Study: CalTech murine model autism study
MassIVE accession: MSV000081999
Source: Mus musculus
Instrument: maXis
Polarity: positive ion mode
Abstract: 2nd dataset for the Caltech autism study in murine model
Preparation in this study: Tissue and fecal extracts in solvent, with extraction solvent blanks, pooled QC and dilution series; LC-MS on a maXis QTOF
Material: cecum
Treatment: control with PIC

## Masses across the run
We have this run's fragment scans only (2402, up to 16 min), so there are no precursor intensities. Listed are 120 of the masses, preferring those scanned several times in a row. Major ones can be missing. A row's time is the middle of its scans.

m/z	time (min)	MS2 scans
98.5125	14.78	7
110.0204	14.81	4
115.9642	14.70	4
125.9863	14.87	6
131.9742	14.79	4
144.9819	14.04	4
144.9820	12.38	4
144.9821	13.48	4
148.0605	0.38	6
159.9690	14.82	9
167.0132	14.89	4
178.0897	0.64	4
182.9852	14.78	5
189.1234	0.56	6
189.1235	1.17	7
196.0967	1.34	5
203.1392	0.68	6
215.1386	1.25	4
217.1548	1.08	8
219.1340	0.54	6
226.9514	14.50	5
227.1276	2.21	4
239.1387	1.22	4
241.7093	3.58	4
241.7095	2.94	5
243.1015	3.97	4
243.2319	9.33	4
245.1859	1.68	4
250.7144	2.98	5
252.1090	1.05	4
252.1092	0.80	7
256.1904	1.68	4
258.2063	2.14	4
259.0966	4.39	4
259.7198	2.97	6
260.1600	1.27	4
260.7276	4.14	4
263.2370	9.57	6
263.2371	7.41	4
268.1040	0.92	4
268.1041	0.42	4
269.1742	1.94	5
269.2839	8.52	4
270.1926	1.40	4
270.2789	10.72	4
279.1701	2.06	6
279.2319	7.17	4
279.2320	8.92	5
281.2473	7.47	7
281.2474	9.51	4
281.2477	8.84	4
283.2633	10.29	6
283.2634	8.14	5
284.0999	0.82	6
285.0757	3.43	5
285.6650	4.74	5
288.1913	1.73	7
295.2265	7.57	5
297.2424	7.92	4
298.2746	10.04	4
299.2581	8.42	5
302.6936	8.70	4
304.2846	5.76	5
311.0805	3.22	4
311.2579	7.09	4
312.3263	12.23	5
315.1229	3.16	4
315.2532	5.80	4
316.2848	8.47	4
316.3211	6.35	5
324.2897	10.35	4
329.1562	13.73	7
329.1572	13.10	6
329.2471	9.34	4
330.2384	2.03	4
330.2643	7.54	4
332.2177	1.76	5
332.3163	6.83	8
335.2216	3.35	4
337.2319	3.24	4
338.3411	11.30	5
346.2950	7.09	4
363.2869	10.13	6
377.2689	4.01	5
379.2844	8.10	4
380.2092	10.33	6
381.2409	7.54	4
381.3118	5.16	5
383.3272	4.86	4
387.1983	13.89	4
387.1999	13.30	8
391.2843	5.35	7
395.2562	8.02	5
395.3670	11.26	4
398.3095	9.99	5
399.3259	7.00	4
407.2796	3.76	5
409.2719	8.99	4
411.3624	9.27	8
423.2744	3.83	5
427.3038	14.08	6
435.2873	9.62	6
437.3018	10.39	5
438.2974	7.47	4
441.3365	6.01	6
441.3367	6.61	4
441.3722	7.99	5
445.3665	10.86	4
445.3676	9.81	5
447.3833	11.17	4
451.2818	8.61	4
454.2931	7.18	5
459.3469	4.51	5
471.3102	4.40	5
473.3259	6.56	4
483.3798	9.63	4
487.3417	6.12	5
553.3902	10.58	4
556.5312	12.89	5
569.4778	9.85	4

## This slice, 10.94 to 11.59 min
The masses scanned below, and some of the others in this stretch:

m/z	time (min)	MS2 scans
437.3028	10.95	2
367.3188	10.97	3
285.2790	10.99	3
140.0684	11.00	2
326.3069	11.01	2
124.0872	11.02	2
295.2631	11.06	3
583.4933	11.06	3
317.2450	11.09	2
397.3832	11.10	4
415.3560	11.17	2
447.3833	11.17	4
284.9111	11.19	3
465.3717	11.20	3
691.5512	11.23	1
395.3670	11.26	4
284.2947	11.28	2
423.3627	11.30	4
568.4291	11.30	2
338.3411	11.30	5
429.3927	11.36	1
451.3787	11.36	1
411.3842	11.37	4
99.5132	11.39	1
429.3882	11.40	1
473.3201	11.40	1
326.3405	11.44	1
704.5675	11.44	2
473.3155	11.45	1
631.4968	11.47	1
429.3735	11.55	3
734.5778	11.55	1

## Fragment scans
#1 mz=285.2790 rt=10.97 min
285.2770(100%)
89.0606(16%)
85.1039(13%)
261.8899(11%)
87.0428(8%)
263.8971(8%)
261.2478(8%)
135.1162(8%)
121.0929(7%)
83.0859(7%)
Ion formula probably C18H37O2+.

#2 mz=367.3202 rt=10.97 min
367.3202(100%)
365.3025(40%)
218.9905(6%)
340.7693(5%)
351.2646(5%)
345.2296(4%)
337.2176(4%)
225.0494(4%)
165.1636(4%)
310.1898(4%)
Ion formula probably C21H44NaO3+. A better scan would help confirm this.

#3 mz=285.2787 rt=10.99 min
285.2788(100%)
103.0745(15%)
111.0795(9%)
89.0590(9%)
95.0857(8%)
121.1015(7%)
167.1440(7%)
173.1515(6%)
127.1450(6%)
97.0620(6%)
[M+H]+ of C18H36O2; a weak lead is ethyl hexadecanoate, CCCCCCCCCCCCCCCC(=O)OCC or something close to it.

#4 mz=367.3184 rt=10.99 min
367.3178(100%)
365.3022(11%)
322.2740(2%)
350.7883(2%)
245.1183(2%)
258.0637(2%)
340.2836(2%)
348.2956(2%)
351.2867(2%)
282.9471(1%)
Ion formula probably C21H44NaO3+. A better scan would help confirm this.

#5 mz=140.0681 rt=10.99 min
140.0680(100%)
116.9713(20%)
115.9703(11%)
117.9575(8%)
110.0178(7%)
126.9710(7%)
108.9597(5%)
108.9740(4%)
Ion formula probably C5H11NNaO2+. Another ion of the same compound would help confirm this.

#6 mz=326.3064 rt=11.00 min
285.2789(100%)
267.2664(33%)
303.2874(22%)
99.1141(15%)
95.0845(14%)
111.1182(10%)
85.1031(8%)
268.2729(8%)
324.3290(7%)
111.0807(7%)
Ion formula probably C20H40NO2+.
Peak assignments: 285.2789: C18H37O2+ (loss of C2H3N) | 267.2664: C18H35O+ (loss of C2H5NO) | 111.0807: C7H11O+ | 95.0845: C7H11+

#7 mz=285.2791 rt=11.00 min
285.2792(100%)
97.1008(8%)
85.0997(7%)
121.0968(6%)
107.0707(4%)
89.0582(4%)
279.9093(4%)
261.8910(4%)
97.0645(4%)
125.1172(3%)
Ion formula probably C18H37O2+.

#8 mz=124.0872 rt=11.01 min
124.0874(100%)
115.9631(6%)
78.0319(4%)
Ion formula C6H10N3+; adduct and structure open. A better scan would help confirm this.

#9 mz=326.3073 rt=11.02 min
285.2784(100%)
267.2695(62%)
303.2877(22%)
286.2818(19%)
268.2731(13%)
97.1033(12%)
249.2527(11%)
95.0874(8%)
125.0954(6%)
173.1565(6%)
Ion formula C20H40NO2+; adduct and structure open. A better scan would help confirm this.
Peak assignments: 285.2784: C18H37O2+ (loss of C2H3N) | 267.2695: C18H35O+ (loss of C2H5NO) | 125.0954: C8H13O+

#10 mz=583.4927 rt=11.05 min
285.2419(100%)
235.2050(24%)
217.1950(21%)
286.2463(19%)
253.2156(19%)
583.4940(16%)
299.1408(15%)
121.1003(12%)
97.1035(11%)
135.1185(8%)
No formula scored well. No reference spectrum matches.

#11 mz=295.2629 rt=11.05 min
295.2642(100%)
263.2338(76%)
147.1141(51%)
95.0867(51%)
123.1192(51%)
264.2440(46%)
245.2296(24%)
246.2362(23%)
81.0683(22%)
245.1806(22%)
Ion formula probably C19H35O2+. Much of the strong signal is not assigned to this ion.

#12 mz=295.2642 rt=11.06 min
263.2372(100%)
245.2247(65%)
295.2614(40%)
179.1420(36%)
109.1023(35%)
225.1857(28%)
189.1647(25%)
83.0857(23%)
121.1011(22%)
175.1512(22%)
Likely formula C19H34O2 ([M+H]+, ion C19H35O2+).
Peak assignments: 295.2614: C19H35O2+ precursor | 263.2372: C18H31O+ (loss of CH4O) | 245.2247: C18H29+ | 225.1857: C14H25O2+ (loss of C5H10) | 179.1420: C12H19O+ | 121.1011: C9H13+ | 109.1023: C8H13+ | 83.0857: C6H11+

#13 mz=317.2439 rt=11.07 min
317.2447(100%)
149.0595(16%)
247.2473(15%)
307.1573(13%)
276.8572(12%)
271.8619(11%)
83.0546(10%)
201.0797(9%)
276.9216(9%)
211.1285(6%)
Elutes with scan 12, and together they fit one molecule, C19H34O2, as [M+H]+ there and [M+Na]+ here. So this ion is probably C19H34NaO2+.

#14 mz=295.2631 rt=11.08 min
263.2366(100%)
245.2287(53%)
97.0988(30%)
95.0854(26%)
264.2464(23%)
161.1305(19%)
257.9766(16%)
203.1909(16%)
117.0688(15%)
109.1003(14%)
Likely formula C19H34O2 ([M+H]+, ion C19H35O2+).

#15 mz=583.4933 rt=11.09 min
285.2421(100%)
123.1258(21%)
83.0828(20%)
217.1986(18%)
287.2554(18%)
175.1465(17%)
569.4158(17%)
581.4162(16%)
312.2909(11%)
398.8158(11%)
Ion formula probably C35H67O6+.

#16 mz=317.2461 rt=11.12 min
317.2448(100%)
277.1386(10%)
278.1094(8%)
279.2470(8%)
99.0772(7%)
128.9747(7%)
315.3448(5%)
Elutes with scan 12, and the two masses fit one molecule, C19H34O2, as [M+H]+ there and [M+Na]+ here. The ion is then C19H34NaO2+.

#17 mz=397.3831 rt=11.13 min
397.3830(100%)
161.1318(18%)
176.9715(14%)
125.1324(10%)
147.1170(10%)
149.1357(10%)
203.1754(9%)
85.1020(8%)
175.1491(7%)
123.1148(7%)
Ion formula probably C29H49+.

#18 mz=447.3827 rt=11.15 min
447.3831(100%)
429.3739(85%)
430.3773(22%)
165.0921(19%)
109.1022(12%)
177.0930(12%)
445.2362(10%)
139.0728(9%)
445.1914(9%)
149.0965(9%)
Likely formula C29H50O3 ([M+H]+, ion C29H51O3+).
Ranked candidates for C29H50O3 [M+H]+: Tocopherylquinone, CC1=C(C)C(=O)C(CCC(C)(O)CCCC(C)CCCC(C)CCCC(C)C)=C(C)C1=O, p=0.49 | CCCCCCCCCCCCCCCCC(C)(O)CCC1=C(C)C(=O)C(C)=C(C)C1=O, p=0.10 | other, p=0.41
Peak assignments: 447.3831: C29H51O3+ precursor | 429.3739: C29H49O2+ (loss of H2O) | 165.0921: C10H13O2+ | 149.0965: C10H13O+ | 109.1022: C8H13+

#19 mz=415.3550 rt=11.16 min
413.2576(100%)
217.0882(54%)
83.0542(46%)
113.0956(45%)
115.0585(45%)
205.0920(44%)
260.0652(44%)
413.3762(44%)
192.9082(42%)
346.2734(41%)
No formula scored well. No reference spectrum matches.

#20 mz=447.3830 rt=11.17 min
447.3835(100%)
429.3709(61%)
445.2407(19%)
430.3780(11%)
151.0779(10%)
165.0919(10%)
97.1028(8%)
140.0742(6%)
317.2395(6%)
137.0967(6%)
Ion formula probably C29H51O3+.
Ranked candidates for C29H50O3 [M+H]+: Tocopherylquinone, CC1=C(C)C(=O)C(CCC(C)(O)CCCC(C)CCCC(C)CCCC(C)C)=C(C)C1=O, p=0.49 | CCCCCCCCCCCCCCCCC(C)(O)CCC1=C(C)C(=O)C(C)=C(C)C1=O, p=0.11 | other, p=0.40
Peak assignments: 447.3835: C29H51O3+ precursor | 429.3709: C29H49O2+ (loss of H2O) | 165.0919: C10H13O2+ | 137.0967: C9H13O+

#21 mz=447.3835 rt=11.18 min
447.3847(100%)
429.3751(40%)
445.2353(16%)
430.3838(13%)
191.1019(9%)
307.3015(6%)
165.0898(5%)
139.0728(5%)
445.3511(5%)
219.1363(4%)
Ion formula probably C29H51O3+.
Ranked candidates for C29H50O3 [M+H]+: Tocopherylquinone, CC1=C(C)C(=O)C(CCC(C)(O)CCCC(C)CCCC(C)CCCC(C)C)=C(C)C1=O, p=0.46 | CCCCCCCCCCCCCCCCC(C)(O)CCC1=C(C)C(=O)C(C)=C(C)C1=O, p=0.06 | COC12CCC3(C)C4CCC5(C)C(C(C)CCCC(C)C)CCC5C4CCC3(O1)C(O)C2, p=0.05 | CC(C)CCCC(C)C1CCC2C3CCC4C(CC(=O)O)C(O)CCC4(C)C3CCC12C, p=0.04 | CC1=C(C)C(=O)C(CCC(C)CCCC(C)CCCC(C)CCCC(C)(C)O)=C(C)C1=O, p=0.03 | other, p=0.36
Peak assignments: 447.3847: C29H51O3+ precursor | 429.3751: C29H49O2+ (loss of H2O) | 307.3015: C21H39O+ | 219.1363: C14H19O2+ | 165.0898: C10H13O2+

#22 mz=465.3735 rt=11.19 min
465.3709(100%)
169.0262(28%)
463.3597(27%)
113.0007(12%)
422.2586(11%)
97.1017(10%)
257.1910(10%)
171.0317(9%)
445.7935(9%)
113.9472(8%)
Low-mass fragments fit 97.1017 C7H13+. No formula scored well. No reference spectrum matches.

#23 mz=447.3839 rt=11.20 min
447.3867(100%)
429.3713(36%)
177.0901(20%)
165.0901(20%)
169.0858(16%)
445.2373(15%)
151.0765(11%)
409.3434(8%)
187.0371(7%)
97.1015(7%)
Likely formula C29H50O3 ([M+H]+, ion C29H51O3+).
Ranked candidates for C29H50O3 [M+H]+: Tocopherylquinone, CC1=C(C)C(=O)C(CCC(C)(O)CCCC(C)CCCC(C)CCCC(C)C)=C(C)C1=O, p=0.49 | CCCCCCCCCCCCCCCCC(C)(O)CCC1=C(C)C(=O)C(C)=C(C)C1=O, p=0.10 | other, p=0.41
Peak assignments: 447.3867: C29H51O3+ precursor | 429.3713: C29H49O2+ (loss of H2O) | 177.0901: C11H13O2+ | 169.0858: C9H13O3+ | 165.0901: C10H13O2+ | 151.0765: C9H11O2+ | 97.1015: C7H13+

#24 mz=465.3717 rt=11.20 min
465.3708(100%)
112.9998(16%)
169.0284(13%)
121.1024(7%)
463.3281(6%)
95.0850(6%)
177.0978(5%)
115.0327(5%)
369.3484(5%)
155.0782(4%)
Low-mass fragments fit 121.1024 C9H13+. No formula scored well. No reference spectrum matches.

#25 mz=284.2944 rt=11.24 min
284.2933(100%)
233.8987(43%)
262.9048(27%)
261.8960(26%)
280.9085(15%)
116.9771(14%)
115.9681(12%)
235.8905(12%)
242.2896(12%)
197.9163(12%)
Ion formula probably C18H38NO+. Much of the strong signal is not assigned to this ion.

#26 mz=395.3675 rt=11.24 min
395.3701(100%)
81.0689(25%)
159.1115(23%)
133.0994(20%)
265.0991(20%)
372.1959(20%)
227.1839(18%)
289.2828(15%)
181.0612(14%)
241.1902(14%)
Ion formula probably C29H47+. A better scan would help confirm this. Much of the strong signal is not assigned to this ion.

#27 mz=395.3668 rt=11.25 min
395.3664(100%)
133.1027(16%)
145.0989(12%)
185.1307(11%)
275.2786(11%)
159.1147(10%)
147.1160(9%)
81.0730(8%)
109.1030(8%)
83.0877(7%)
Ion formula probably C29H47+.

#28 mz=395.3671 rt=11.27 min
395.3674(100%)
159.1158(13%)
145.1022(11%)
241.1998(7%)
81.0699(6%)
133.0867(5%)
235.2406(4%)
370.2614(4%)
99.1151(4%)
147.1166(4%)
Ion formula probably C29H47+. A better scan would help confirm this.

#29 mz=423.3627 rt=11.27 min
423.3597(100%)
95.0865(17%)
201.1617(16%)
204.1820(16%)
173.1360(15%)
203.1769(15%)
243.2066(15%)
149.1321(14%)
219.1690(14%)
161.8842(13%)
Ion formula probably C30H47O+. Much of the strong signal is not assigned to this ion.

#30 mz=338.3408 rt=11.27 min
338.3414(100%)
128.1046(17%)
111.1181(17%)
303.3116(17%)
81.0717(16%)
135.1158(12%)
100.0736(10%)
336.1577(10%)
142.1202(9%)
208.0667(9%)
Ion formula probably C22H44NO+. A better scan would help confirm this.

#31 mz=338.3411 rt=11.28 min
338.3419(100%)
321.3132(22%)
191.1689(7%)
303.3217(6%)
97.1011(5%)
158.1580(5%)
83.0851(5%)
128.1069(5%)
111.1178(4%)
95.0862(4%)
Ion formula probably C22H44NO+.

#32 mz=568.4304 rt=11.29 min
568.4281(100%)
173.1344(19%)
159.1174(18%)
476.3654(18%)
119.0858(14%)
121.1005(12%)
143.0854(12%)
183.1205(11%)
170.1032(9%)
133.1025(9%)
Low-mass fragments fit 159.1174 C12H15+, 143.0854 C11H11+, 119.0858 C9H11+. No formula scored well. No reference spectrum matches.

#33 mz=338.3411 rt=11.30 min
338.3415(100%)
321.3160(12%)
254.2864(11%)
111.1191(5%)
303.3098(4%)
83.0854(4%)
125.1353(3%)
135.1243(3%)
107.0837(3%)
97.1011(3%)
Ion formula probably C22H44NO+.

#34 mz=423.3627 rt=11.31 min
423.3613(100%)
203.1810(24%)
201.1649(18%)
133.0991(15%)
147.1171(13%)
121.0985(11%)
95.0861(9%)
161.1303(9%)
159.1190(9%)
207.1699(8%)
Ion formula probably C30H47O+.

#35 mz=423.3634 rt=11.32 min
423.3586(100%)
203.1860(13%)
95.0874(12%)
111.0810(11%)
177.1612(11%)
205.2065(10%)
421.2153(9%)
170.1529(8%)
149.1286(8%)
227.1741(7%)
Ion formula probably C30H47O+. A better scan would help confirm this.

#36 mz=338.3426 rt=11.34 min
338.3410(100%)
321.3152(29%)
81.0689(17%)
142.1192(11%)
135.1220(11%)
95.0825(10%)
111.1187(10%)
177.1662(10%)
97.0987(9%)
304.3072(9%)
A weak lead: FA 22:1 amide, C22H43NO, [M+H]+.

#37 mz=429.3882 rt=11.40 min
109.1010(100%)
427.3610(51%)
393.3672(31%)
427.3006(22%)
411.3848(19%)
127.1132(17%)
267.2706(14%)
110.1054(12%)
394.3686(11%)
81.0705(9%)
Mass differences fit 2 H2O to 393.3672. Low-mass fragments fit 109.1010 C8H13+, 81.0705 C6H9+. No formula scored well. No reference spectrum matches.

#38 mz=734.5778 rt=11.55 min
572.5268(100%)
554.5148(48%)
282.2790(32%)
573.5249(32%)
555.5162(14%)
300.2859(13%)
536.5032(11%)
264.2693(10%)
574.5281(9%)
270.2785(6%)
Likely formula C40H79NO10 ([M+H]+, ion C40H80NO10+).
Peak assignments: 573.5249: C38H69O3+ | 572.5268: C34H70NO5+ | 554.5148: C34H68NO4+ | 536.5032: C34H66NO3+ | 282.2790: C18H36NO+ | 270.2785: C17H36NO+ | 264.2693: C18H34N+

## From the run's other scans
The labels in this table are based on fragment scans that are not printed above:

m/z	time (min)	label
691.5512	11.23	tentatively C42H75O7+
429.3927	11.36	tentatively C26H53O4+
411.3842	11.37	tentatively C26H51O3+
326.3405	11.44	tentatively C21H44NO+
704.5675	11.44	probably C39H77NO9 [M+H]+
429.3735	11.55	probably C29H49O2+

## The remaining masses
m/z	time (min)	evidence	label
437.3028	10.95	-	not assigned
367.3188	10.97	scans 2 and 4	tentatively C21H44NaO3+
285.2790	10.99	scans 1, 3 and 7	tentatively ethyl hexadecanoate or an isomer, C18H36O2 [M+H]+
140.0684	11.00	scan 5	tentatively C5H11NNaO2+
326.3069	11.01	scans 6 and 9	tentatively C20H40NO2+
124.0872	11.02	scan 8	probably C6H10N3+
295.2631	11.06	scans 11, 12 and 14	probably C19H34O2 [M+H]+
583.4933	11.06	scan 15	tentatively C35H67O6+
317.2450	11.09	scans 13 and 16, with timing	probably [M+Na]+ of the molecule that gives 295.2631 (C19H34O2)
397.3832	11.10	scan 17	tentatively C29H49+
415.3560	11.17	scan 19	not assigned
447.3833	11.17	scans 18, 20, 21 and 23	probably C29H50O3 [M+H]+
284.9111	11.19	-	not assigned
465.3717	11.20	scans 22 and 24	not assigned
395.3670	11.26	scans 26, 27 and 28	tentatively C29H47+ (the spectrum may be mixed)
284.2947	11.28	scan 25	tentatively C18H38NO+ (the spectrum may be mixed)
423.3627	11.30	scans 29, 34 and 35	tentatively C30H47O+ (the spectrum may be mixed)
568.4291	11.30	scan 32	not assigned
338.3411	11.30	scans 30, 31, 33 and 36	tentatively FA 22:1 amide, C22H43NO [M+H]+, usually a lab contaminant
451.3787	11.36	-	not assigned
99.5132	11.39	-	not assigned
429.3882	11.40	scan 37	not assigned
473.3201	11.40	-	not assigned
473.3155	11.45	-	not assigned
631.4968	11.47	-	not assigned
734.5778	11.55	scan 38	probably C40H79NO10 [M+H]+

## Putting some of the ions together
- At 11.06 min, 2 masses probably come from one molecule, C19H34O2: 295.2631 [M+H]+ and 317.2450 [M+Na]+.